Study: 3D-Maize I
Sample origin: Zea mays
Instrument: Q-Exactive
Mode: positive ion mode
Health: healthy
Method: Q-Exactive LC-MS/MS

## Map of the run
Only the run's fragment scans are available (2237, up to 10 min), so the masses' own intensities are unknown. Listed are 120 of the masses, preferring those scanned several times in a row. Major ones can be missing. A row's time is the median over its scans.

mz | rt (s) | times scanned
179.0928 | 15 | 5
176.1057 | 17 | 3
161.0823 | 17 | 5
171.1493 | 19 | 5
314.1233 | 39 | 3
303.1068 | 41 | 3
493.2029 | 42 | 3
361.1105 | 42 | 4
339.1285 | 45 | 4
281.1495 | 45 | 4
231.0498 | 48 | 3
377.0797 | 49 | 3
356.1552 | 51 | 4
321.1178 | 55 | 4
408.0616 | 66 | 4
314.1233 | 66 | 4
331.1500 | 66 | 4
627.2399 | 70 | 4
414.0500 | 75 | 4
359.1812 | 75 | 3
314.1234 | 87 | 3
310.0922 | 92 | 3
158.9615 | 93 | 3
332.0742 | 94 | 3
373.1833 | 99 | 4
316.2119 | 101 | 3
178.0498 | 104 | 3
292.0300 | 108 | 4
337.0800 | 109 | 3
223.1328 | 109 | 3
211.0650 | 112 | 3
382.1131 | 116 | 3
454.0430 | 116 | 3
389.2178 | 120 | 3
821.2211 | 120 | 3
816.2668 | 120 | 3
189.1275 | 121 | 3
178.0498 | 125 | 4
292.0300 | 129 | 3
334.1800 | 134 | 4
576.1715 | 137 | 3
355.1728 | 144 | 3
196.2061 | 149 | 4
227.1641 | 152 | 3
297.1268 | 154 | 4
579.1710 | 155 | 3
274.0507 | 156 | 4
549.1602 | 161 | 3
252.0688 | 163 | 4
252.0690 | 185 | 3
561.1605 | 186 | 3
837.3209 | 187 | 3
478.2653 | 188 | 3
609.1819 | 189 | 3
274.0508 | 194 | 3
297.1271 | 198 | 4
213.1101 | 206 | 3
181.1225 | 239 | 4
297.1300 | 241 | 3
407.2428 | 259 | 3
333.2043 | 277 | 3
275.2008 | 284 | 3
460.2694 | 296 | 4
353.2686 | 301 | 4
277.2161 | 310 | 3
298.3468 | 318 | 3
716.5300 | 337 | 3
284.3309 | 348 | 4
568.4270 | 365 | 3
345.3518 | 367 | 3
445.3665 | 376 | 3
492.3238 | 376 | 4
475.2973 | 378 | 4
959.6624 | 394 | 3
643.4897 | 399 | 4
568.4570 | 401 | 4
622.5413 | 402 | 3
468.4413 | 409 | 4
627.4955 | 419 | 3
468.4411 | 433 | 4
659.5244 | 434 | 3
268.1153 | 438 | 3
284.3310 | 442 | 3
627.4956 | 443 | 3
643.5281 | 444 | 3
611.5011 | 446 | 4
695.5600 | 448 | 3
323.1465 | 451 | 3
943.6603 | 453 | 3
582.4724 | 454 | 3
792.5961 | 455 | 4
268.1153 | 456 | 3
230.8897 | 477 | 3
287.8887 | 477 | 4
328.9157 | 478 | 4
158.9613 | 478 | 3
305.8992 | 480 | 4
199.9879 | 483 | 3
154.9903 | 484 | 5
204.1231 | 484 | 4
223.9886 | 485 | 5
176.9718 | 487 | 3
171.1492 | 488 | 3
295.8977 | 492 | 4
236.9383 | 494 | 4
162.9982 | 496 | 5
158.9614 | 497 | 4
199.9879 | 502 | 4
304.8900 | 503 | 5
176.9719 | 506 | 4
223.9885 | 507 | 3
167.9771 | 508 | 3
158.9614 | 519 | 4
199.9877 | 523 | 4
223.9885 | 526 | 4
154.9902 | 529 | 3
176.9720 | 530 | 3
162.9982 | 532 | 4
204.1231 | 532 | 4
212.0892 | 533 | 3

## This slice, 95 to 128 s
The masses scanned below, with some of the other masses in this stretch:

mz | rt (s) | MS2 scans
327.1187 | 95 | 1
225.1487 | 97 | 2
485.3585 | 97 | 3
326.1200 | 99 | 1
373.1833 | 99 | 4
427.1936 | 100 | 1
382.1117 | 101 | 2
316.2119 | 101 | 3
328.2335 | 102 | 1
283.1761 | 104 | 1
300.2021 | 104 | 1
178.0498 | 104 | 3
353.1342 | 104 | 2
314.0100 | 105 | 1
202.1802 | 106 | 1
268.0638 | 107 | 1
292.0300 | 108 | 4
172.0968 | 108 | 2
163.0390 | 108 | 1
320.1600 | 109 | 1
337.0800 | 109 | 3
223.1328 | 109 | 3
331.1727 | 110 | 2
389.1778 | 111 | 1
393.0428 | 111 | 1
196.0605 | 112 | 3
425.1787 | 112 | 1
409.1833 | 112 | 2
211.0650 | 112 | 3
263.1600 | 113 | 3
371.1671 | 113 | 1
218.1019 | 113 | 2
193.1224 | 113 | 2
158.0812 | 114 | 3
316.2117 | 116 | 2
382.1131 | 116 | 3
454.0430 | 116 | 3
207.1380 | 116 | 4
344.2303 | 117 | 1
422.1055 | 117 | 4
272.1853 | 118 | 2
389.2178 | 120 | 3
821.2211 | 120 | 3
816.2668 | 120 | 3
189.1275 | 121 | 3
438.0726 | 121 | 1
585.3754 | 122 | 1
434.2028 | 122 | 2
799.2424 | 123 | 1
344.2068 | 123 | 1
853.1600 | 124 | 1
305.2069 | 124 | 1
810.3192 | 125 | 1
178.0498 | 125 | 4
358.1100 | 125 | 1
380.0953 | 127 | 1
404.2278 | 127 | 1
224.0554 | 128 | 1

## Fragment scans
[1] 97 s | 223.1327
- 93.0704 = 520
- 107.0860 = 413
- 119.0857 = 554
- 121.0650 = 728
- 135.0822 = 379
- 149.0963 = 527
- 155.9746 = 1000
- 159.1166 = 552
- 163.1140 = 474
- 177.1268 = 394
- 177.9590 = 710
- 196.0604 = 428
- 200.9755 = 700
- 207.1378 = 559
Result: Composition C13H19O3+; not identified further. This scan alone may not settle the call.

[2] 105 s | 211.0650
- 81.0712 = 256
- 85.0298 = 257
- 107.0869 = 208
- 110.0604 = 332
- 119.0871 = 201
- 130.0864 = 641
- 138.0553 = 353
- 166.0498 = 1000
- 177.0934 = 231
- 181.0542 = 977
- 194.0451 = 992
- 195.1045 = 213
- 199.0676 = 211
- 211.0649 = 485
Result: Precursor loses CH2O to 181.0542.

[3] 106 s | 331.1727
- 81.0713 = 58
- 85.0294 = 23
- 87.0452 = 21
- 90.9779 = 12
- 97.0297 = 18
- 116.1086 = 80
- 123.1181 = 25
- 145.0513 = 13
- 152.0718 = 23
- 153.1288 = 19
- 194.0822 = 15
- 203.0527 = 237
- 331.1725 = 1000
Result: Likely formula C14H28O7 ([M+Na]+, ion C14H28NaO7+). Confidence 0.91.
Assigned peaks: 331.1725 C14H28NaO7+ precursor | 203.0527 C6H12NaO6+ | 153.1288 C10H17O+ | 87.0452 C4H7O2+ | 85.0294 C4H5O2+

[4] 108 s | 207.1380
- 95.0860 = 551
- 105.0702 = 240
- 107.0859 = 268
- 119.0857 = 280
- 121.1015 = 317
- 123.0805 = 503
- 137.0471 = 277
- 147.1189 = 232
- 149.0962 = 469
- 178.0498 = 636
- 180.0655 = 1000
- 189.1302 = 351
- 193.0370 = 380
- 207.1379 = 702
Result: Likely formula C13H18O2 ([M+H]+, ion C13H19O2+). Confidence 0.79.
Assigned peaks: 207.1379 C13H19O2+ precursor | 149.0962 C10H13O+ | 123.0805 C8H11O+ | 119.0857 C9H11+ | 107.0859 C8H11+ | 105.0702 C8H9+ | 95.0860 C7H11+

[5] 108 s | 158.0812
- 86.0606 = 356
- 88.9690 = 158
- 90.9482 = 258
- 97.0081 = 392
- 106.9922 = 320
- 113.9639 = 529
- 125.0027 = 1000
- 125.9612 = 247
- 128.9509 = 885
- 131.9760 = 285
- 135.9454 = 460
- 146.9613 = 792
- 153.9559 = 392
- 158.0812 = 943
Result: Composition C7H12NO3+; not identified further. This ion alone may not settle the call. Some main peaks are unassigned, so the spectrum may be mixed.

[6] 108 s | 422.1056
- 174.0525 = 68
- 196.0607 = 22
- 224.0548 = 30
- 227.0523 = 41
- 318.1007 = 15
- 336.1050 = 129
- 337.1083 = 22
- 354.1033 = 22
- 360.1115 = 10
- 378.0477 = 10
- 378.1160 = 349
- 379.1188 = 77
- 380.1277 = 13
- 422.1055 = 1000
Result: Likely formula C17H21NO10 ([M+Na]+, ion C17H21NNaO10+). Confidence 0.94.
Assigned peaks: 422.1055 C17H21NNaO10+ precursor | 378.1160 C16H21NNaO8+ | 336.1050 C14H19NNaO7+ | 227.0523 C8H12NaO6+ | 196.0607 C9H10NO4+ | 174.0525 C8H9NNaO2+
Structure candidates for C17H21NO10 [M+Na]+, most likely first: CC(=O)Nc1ccc(OC2OC(COC(=O)CC(=O)O)C(O)C(O)C2O)cc1 (in silico) (0.07) | O=C(O)CC(=O)OCC1OC(Oc2cc3c(cc2O)NCC3)C(O)C(O)C1O (in silico) (0.03) | none of these (0.90)

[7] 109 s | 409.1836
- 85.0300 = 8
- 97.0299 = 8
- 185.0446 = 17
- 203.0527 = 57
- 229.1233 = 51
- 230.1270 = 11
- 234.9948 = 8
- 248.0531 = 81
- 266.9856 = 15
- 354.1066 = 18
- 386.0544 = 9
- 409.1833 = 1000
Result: Ion formula probably C19H30NaO8+. This scan alone may not settle the call. Confidence 0.82.
Assigned peaks: 409.1833 C19H30NaO8+ precursor | 248.0531 C9H12O8+• | 203.0527 C6H12NaO6+ | 185.0446 C8H9O5+

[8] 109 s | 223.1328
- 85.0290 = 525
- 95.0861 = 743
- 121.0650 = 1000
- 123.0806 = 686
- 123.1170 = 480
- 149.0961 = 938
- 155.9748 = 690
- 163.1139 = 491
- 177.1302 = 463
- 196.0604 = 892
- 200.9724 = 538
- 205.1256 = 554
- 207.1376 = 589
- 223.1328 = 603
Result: Composition C13H19O3+; not identified further.

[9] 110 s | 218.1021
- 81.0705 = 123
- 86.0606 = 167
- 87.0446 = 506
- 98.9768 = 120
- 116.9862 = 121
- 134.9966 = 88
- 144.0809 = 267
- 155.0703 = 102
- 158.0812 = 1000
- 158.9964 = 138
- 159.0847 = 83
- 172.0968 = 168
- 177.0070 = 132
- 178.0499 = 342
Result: Likely formula C9H15NO5 ([M+H]+, ion C9H16NO5+). Confidence 0.80.
Assigned peaks: 172.0968 C8H14NO3+ | 158.0812 C7H12NO3+ | 155.0703 C8H11O3+ | 87.0446 C4H7O2+ | 86.0606 C4H8NO+ | 81.0705 C6H9+

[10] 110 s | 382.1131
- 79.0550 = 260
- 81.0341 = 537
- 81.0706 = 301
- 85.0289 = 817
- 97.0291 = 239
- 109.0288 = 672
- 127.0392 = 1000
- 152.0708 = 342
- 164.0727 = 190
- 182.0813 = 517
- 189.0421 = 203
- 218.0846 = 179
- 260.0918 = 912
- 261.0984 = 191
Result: Ion formula probably C17H20NO9+. Confidence 0.78.
Assigned peaks: 261.0984 C11H17O7+ | 260.0918 C14H14NO4+ | 189.0421 C10H7NO3+• | 182.0813 C9H12NO3+ | 152.0708 C8H10NO2+ | 127.0392 C6H7O3+ | 109.0288 C6H5O2+ | 97.0291 C5H5O2+ | 85.0289 C4H5O2+ | 81.0706 C6H9+ | 81.0341 C5H5O+ | 79.0550 C6H7+

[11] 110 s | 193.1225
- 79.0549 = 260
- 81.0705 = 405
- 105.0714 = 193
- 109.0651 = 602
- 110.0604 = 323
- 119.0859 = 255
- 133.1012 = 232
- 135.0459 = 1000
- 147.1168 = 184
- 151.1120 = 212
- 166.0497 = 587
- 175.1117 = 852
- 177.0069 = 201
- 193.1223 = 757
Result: Composition C12H17O2+; not identified further.

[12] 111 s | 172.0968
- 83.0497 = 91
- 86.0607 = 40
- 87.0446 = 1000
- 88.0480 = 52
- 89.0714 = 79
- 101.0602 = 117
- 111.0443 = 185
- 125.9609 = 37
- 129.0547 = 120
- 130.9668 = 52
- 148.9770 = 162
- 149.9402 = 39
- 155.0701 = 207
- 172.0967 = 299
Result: Composition C8H14NO3+; not identified further. Confidence 0.99.
Assigned peaks: 172.0967 C8H14NO3+ precursor | 155.0701 C8H11O3+ | 129.0547 C6H9O3+ | 111.0443 C6H7O2+ | 101.0602 C5H9O2+ | 87.0446 C4H7O2+ | 83.0497 C5H7O+

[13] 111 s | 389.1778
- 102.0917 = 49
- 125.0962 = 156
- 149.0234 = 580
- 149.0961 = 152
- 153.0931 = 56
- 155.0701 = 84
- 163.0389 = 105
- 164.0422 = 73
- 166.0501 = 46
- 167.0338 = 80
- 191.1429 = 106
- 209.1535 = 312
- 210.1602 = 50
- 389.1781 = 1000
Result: Fragments with one fitting formula: 102.0917 C5H12NO+.

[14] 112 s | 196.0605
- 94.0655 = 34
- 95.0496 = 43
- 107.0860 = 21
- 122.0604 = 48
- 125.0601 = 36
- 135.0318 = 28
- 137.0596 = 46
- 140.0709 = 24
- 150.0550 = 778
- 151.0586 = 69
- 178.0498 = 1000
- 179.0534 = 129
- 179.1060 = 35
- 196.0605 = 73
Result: Composition C9H10NO4+; not identified further. May be an in-source fragment. Confidence 1.00.
Assigned peaks: 196.0605 C9H10NO4+ precursor | 178.0498 C9H8NO3+ | 150.0550 C8H8NO2+ | 137.0596 C8H9O2+ | 122.0604 C7H8NO+ | 95.0496 C6H7O+

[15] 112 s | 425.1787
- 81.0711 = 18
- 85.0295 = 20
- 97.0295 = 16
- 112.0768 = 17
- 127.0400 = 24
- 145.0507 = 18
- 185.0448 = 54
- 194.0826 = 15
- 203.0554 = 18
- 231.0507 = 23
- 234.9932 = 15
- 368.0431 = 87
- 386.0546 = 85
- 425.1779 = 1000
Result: Fragments with one fitting formula: 127.0400 C6H7O3+, 112.0768 C6H10NO+, 97.0295 C5H5O2+, 85.0295 C4H5O2+.

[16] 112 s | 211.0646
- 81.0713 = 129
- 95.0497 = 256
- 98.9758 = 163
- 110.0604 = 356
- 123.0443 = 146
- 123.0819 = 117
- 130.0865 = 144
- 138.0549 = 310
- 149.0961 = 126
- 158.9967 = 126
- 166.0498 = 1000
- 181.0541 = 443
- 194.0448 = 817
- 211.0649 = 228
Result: Precursor loses CH2O to 181.0541. Fragments with one fitting formula: 110.0604 C6H8NO+, 95.0497 C6H7O+.

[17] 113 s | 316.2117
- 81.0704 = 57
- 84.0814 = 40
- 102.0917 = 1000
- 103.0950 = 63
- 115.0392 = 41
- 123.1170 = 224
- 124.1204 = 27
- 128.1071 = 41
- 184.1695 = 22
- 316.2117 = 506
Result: Likely formula C16H29NO5 ([M+H]+, ion C16H30NO5+). Confidence 0.92. Class: Fatty Acyls.
Assigned peaks: 316.2117 C16H30NO5+ precursor | 128.1071 C7H14NO+ | 115.0392 C5H7O3+ | 102.0917 C5H12NO+ | 84.0814 C5H10N+ | 81.0704 C6H9+
Structure candidates for C16H29NO5 [M+H]+, most likely first: COC(=O)CCC(=O)OCCN1C(C)(C)CC(O)CC1(C)C (0.11) | CC1(C)CC(OC(=O)CCCC(=O)O)CC(C)(C)N1CCO (in silico) (0.03) | COC(=O)CCC(=O)OC1CC(C)(C)N(CCO)C(C)(C)C1 (in silico) (0.03) | none of these (0.83)

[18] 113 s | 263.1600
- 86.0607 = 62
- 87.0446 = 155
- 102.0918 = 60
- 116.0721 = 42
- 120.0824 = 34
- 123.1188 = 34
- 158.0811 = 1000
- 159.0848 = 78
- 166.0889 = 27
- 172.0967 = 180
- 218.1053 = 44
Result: Ion formula probably C11H23N2O5+. Confidence 0.80.
Assigned peaks: 172.0967 C8H14NO3+ | 158.0811 C7H12NO3+ | 102.0918 C5H12NO+ | 87.0446 C4H7O2+ | 86.0607 C4H8NO+
Structure candidates, most likely first: NCCOCCOCCNC(=O)CCCC(=O)O as [M+H]+ (0.06) | 2-(butanoylamino)-5-ethoxy-5-oxopentanoic acid, CCCC(=O)NC(CCC(=O)OCC)C(=O)O as [M+NH4]+ (0.06) | none of these (0.88)

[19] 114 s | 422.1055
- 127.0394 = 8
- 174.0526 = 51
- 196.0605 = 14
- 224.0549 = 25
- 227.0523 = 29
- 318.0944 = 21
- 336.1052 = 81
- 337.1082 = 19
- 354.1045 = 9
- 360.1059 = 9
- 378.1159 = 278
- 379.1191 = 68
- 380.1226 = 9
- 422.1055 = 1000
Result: Likely formula C17H21NO10 ([M+Na]+, ion C17H21NNaO10+). Confidence 0.93.
Assigned peaks: 422.1055 C17H21NNaO10+ precursor | 378.1159 C16H21NNaO8+ | 336.1052 C14H19NNaO7+ | 318.0944 C14H17NNaO6+ | 227.0523 C8H12NaO6+ | 224.0549 C10H10NO5+ | 196.0605 C9H10NO4+ | 174.0526 C8H9NNaO2+
Structure candidates for C17H21NO10 [M+Na]+, most likely first: CC(=O)Nc1ccc(OC2OC(COC(=O)CC(=O)O)C(O)C(O)C2O)cc1 (in silico) (0.07) | O=C(O)CC(=O)OCC1OC(Oc2cc3c(cc2O)NCC3)C(O)C(O)C1O (in silico) (0.03) | none of these (0.90)

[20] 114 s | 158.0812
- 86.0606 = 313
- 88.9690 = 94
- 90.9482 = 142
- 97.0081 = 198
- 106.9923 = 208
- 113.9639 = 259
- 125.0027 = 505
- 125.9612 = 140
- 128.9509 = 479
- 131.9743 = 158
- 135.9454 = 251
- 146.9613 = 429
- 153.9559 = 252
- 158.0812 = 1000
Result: Composition C7H12NO3+; not identified further. This ion alone may not settle the call. Some main peaks are unassigned, so the spectrum may be mixed.

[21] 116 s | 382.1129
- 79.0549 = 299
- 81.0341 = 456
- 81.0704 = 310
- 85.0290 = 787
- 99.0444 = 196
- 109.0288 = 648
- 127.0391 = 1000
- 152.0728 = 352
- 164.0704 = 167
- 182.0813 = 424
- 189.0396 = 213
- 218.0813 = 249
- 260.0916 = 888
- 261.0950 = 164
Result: Ion formula probably C17H20NO9+. Confidence 0.78.
Assigned peaks: 260.0916 C14H14NO4+ | 218.0813 C12H12NO3+ | 189.0396 C7H9O6+ | 182.0813 C9H12NO3+ | 164.0704 C9H10NO2+ | 127.0391 C6H7O3+ | 109.0288 C6H5O2+ | 99.0444 C5H7O2+ | 85.0290 C4H5O2+ | 81.0704 C6H9+ | 81.0341 C5H5O+ | 79.0549 C6H7+

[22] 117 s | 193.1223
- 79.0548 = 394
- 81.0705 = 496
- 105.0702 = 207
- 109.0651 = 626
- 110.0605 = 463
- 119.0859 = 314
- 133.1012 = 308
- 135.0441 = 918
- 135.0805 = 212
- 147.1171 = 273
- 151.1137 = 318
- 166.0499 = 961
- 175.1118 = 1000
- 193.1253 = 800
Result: Precursor loses H2O to 175.1118, CH2O2 to 147.1171, C2H4O2 to 133.1012. Fragments with one fitting formula: 147.1171 C11H15+, 133.1012 C10H13+, 119.0859 C9H11+, 109.0651 C7H9O+, 105.0702 C8H9+, 81.0705 C6H9+, 79.0548 C6H7+.

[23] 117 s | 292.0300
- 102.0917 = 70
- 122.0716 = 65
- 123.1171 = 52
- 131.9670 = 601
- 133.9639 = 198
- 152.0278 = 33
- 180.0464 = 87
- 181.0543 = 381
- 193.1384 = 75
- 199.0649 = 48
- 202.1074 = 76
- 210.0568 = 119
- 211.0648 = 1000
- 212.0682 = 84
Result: Unassigned.

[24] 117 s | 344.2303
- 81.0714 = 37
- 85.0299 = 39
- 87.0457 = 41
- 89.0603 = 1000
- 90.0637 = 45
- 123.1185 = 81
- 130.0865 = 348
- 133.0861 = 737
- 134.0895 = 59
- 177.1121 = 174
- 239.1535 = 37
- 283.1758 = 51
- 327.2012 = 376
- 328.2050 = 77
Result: Composition C14H34NO8+; not identified further. Confidence 1.00. Class: Organooxygen compounds.
Assigned peaks: 327.2012 C14H31O8+ | 283.1758 C12H27O7+ | 177.1121 C8H17O4+ | 133.0861 C6H13O3+ | 89.0603 C4H9O2+

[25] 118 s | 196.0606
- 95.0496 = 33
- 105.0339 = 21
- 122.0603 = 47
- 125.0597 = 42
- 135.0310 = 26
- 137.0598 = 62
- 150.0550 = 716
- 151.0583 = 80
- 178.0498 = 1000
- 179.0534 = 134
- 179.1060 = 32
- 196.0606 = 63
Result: Composition C9H10NO4+; not identified further. May be an in-source fragment. Confidence 1.00.
Assigned peaks: 196.0606 C9H10NO4+ precursor | 178.0498 C9H8NO3+ | 150.0550 C8H8NO2+ | 137.0598 C8H9O2+ | 125.0597 C7H9O2+ | 122.0603 C7H8NO+

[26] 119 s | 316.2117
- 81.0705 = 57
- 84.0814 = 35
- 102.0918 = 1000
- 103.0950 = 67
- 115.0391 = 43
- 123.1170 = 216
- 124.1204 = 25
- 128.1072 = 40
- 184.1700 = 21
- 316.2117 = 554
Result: Likely formula C16H29NO5 ([M+H]+, ion C16H30NO5+). Confidence 0.92. Class: Fatty Acyls.
Assigned peaks: 316.2117 C16H30NO5+ precursor | 115.0391 C5H7O3+ | 102.0918 C5H12NO+ | 81.0705 C6H9+
Structure candidates for C16H29NO5 [M+H]+, most likely first: COC(=O)CCC(=O)OCCN1C(C)(C)CC(O)CC1(C)C (0.11) | CC1(C)CC(OC(=O)CCCC(=O)O)CC(C)(C)N1CCO (in silico) (0.03) | COC(=O)CCC(=O)OC1CC(C)(C)N(CCO)C(C)(C)C1 (in silico) (0.03) | none of these (0.83)

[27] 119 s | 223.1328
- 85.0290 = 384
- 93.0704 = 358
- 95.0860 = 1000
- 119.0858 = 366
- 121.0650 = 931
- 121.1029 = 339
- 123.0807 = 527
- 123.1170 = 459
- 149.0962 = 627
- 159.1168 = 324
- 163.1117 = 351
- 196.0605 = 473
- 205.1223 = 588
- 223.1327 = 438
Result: Composition C13H19O3+; not identified further. Confidence 1.00.
Assigned peaks: 223.1327 C13H19O3+ precursor | 205.1223 C13H17O2+ | 163.1117 C11H15O+ | 159.1168 C12H15+ | 149.0962 C10H13O+ | 123.0807 C8H11O+ | 121.0650 C8H9O+ | 119.0858 C9H11+ | 95.0860 C7H11+ | 93.0704 C7H9+ | 85.0290 C4H5O2+

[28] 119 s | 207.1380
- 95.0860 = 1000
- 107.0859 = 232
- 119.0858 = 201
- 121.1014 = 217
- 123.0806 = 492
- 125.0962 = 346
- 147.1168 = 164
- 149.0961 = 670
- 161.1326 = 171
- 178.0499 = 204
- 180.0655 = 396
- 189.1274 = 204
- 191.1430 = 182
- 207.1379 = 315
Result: Composition C13H19O2+; not identified further. Confidence 1.00.
Assigned peaks: 207.1379 C13H19O2+ precursor | 189.1274 C13H17O+ | 161.1326 C12H17+ | 149.0961 C10H13O+ | 147.1168 C11H15+ | 125.0962 C8H13O+ | 123.0806 C8H11O+ | 119.0858 C9H11+ | 107.0859 C8H11+ | 95.0860 C7H11+
Structure candidates for C13H18O2 [M+H]+, most likely first: 4-Oxo-b-ionone, CC(=O)C=CC1=C(C)C(=O)CCC1(C)C (0.08) | 3,5,5-trimethyl-4-[(E)-3-oxobut-1-enyl]cyclohex-2-en-1-one, CC(=O)C=CC1C(C)=CC(=O)CC1(C)C (0.05) | none of these (0.87)

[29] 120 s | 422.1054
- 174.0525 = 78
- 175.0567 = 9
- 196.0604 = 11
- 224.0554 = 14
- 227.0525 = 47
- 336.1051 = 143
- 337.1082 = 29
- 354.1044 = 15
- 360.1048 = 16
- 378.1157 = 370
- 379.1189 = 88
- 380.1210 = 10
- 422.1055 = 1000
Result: Likely formula C17H21NO10 ([M+Na]+, ion C17H21NNaO10+). Confidence 0.95.
Assigned peaks: 422.1055 C17H21NNaO10+ precursor | 378.1157 C16H21NNaO8+ | 360.1048 C16H19NNaO7+ | 336.1051 C14H19NNaO7+ | 227.0525 C8H12NaO6+ | 174.0525 C8H9NNaO2+
Structure candidates for C17H21NO10 [M+Na]+, most likely first: CC(=O)Nc1ccc(OC2OC(COC(=O)CC(=O)O)C(O)C(O)C2O)cc1 (in silico) (0.07) | O=C(O)CC(=O)OCC1OC(Oc2cc3c(cc2O)NCC3)C(O)C(O)C1O (in silico) (0.03) | none of these (0.90)

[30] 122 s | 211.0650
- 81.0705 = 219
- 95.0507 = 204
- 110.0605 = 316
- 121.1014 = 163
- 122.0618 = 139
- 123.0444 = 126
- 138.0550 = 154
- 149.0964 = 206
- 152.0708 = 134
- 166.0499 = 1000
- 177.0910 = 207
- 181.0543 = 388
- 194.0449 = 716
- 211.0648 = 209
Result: Precursor loses CH2O to 181.0543. Fragments with one fitting formula: 110.0605 C6H8NO+, 81.0705 C6H9+.

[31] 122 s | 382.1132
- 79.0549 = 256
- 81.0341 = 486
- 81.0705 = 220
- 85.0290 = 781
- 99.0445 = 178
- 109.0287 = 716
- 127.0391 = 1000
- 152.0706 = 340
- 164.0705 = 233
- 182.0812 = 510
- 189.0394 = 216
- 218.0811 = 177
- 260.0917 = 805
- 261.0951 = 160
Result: Ion formula probably C17H20NO9+. Confidence 0.78.
Assigned peaks: 260.0917 C14H14NO4+ | 218.0811 C12H12NO3+ | 189.0394 C7H9O6+ | 182.0812 C9H12NO3+ | 164.0705 C9H10NO2+ | 152.0706 C8H10NO2+ | 127.0391 C6H7O3+ | 109.0287 C6H5O2+ | 99.0445 C5H7O2+ | 85.0290 C4H5O2+ | 81.0705 C6H9+ | 81.0341 C5H5O+ | 79.0549 C6H7+

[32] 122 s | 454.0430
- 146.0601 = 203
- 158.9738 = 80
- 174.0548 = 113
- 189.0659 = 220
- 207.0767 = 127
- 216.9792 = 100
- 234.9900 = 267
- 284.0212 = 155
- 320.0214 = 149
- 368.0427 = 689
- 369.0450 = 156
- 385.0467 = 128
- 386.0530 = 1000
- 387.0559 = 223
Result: Precursor loses C3H2O3 to 368.0427.

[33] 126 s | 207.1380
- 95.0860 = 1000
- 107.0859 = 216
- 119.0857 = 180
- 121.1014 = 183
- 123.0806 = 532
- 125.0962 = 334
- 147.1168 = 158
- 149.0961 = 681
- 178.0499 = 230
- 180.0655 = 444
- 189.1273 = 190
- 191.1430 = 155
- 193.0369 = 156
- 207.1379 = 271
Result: Likely formula C13H18O2 ([M+H]+, ion C13H19O2+). Confidence 0.79.
Assigned peaks: 207.1379 C13H19O2+ precursor | 189.1273 C13H17O+ | 149.0961 C10H13O+ | 147.1168 C11H15+ | 125.0962 C8H13O+ | 123.0806 C8H11O+ | 119.0857 C9H11+ | 107.0859 C8H11+ | 95.0860 C7H11+

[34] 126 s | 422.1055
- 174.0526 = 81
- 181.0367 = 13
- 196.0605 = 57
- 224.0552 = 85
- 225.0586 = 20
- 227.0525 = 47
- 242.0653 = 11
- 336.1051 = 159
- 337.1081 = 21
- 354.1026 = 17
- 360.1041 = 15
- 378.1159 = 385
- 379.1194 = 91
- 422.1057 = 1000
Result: Likely formula C17H21NO10 ([M+Na]+, ion C17H21NNaO10+). This scan alone may not settle the call. Confidence 0.84.
Assigned peaks: 422.1057 C17H21NNaO10+ precursor | 378.1159 C16H21NNaO8+ | 336.1051 C14H19NNaO7+ | 227.0525 C8H12NaO6+ | 224.0552 C10H10NO5+ | 196.0605 C9H10NO4+ | 174.0526 C8H9NNaO2+

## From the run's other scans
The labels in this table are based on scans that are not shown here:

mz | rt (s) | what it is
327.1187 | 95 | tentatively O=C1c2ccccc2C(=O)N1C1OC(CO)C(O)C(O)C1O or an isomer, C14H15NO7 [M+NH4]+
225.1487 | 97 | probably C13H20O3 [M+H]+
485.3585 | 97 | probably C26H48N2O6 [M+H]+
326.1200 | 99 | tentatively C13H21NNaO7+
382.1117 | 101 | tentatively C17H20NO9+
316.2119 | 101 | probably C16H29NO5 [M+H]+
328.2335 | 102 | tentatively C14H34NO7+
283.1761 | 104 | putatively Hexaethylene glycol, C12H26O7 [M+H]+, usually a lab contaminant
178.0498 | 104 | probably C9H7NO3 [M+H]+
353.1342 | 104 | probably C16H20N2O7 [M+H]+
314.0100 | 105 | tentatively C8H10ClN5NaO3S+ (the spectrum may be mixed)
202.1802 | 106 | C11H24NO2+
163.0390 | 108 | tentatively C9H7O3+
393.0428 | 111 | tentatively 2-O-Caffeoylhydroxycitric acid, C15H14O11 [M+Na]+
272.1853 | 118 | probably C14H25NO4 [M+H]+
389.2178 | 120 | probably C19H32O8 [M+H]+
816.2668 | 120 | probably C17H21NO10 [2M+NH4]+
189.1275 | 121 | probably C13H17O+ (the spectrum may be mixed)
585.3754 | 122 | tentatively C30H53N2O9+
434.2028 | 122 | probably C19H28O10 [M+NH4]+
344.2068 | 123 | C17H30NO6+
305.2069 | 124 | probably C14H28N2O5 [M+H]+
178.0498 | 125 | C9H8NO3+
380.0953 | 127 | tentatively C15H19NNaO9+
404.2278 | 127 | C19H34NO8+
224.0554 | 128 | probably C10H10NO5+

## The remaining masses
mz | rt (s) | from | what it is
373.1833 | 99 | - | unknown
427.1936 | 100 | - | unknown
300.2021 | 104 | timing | probably [M+NH4]+ of the molecule that gives 283.1761 (putatively Hexaethylene glycol), usually a lab contaminant
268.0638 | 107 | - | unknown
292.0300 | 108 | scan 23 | unknown
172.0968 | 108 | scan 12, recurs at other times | C8H14NO3+ (perhaps background, or a peak's tail)
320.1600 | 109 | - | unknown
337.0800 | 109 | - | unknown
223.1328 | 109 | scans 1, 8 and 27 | probably C13H19O3+
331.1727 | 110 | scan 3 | probably C14H28O7 [M+Na]+
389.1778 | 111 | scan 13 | unknown
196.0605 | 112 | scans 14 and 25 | C9H10NO4+
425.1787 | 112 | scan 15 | unknown
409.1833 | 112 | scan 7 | tentatively C19H30NaO8+
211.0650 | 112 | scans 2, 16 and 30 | unknown
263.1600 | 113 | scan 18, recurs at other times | tentatively C11H23N2O5+ (perhaps background, or a peak's tail)
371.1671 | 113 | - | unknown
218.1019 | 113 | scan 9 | probably C9H15NO5 [M+H]+
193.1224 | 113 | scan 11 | probably C12H17O2+
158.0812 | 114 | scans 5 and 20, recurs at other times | probably C7H12NO3+ (the spectrum may be mixed) (perhaps background, or a peak's tail)
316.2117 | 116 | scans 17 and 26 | probably C16H29NO5 [M+H]+
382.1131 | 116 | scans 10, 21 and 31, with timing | probably [M+H-H2O]+ of the molecule that gives 816.2668 (C17H21NO10)
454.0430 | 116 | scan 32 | unknown
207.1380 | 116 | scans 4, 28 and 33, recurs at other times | probably C13H18O2 [M+H]+ (perhaps background, or a peak's tail)
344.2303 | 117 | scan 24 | C14H34NO8+
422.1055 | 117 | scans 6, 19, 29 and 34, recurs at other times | probably C17H21NO10 [M+Na]+ (perhaps background, or a peak's tail)
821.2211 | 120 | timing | probably [2M+Na]+ of the molecule that gives 816.2668 (C17H21NO10)
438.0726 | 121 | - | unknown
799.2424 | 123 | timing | probably [2M+H]+ of the molecule that gives 816.2668 (C17H21NO10)
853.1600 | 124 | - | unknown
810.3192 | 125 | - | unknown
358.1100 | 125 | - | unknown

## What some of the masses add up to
- At 104 s, 2 masses probably come from one molecule, putatively Hexaethylene glycol (C12H26O7), usually a lab contaminant: 283.1761 [M+H]+ and 300.2021 [M+NH4]+.
- At 120 s, 4 masses probably come from one molecule, C17H21NO10: 816.2668 [2M+NH4]+, 382.1131 [M+H-H2O]+, 799.2424 [2M+H]+ and 821.2211 [2M+Na]+.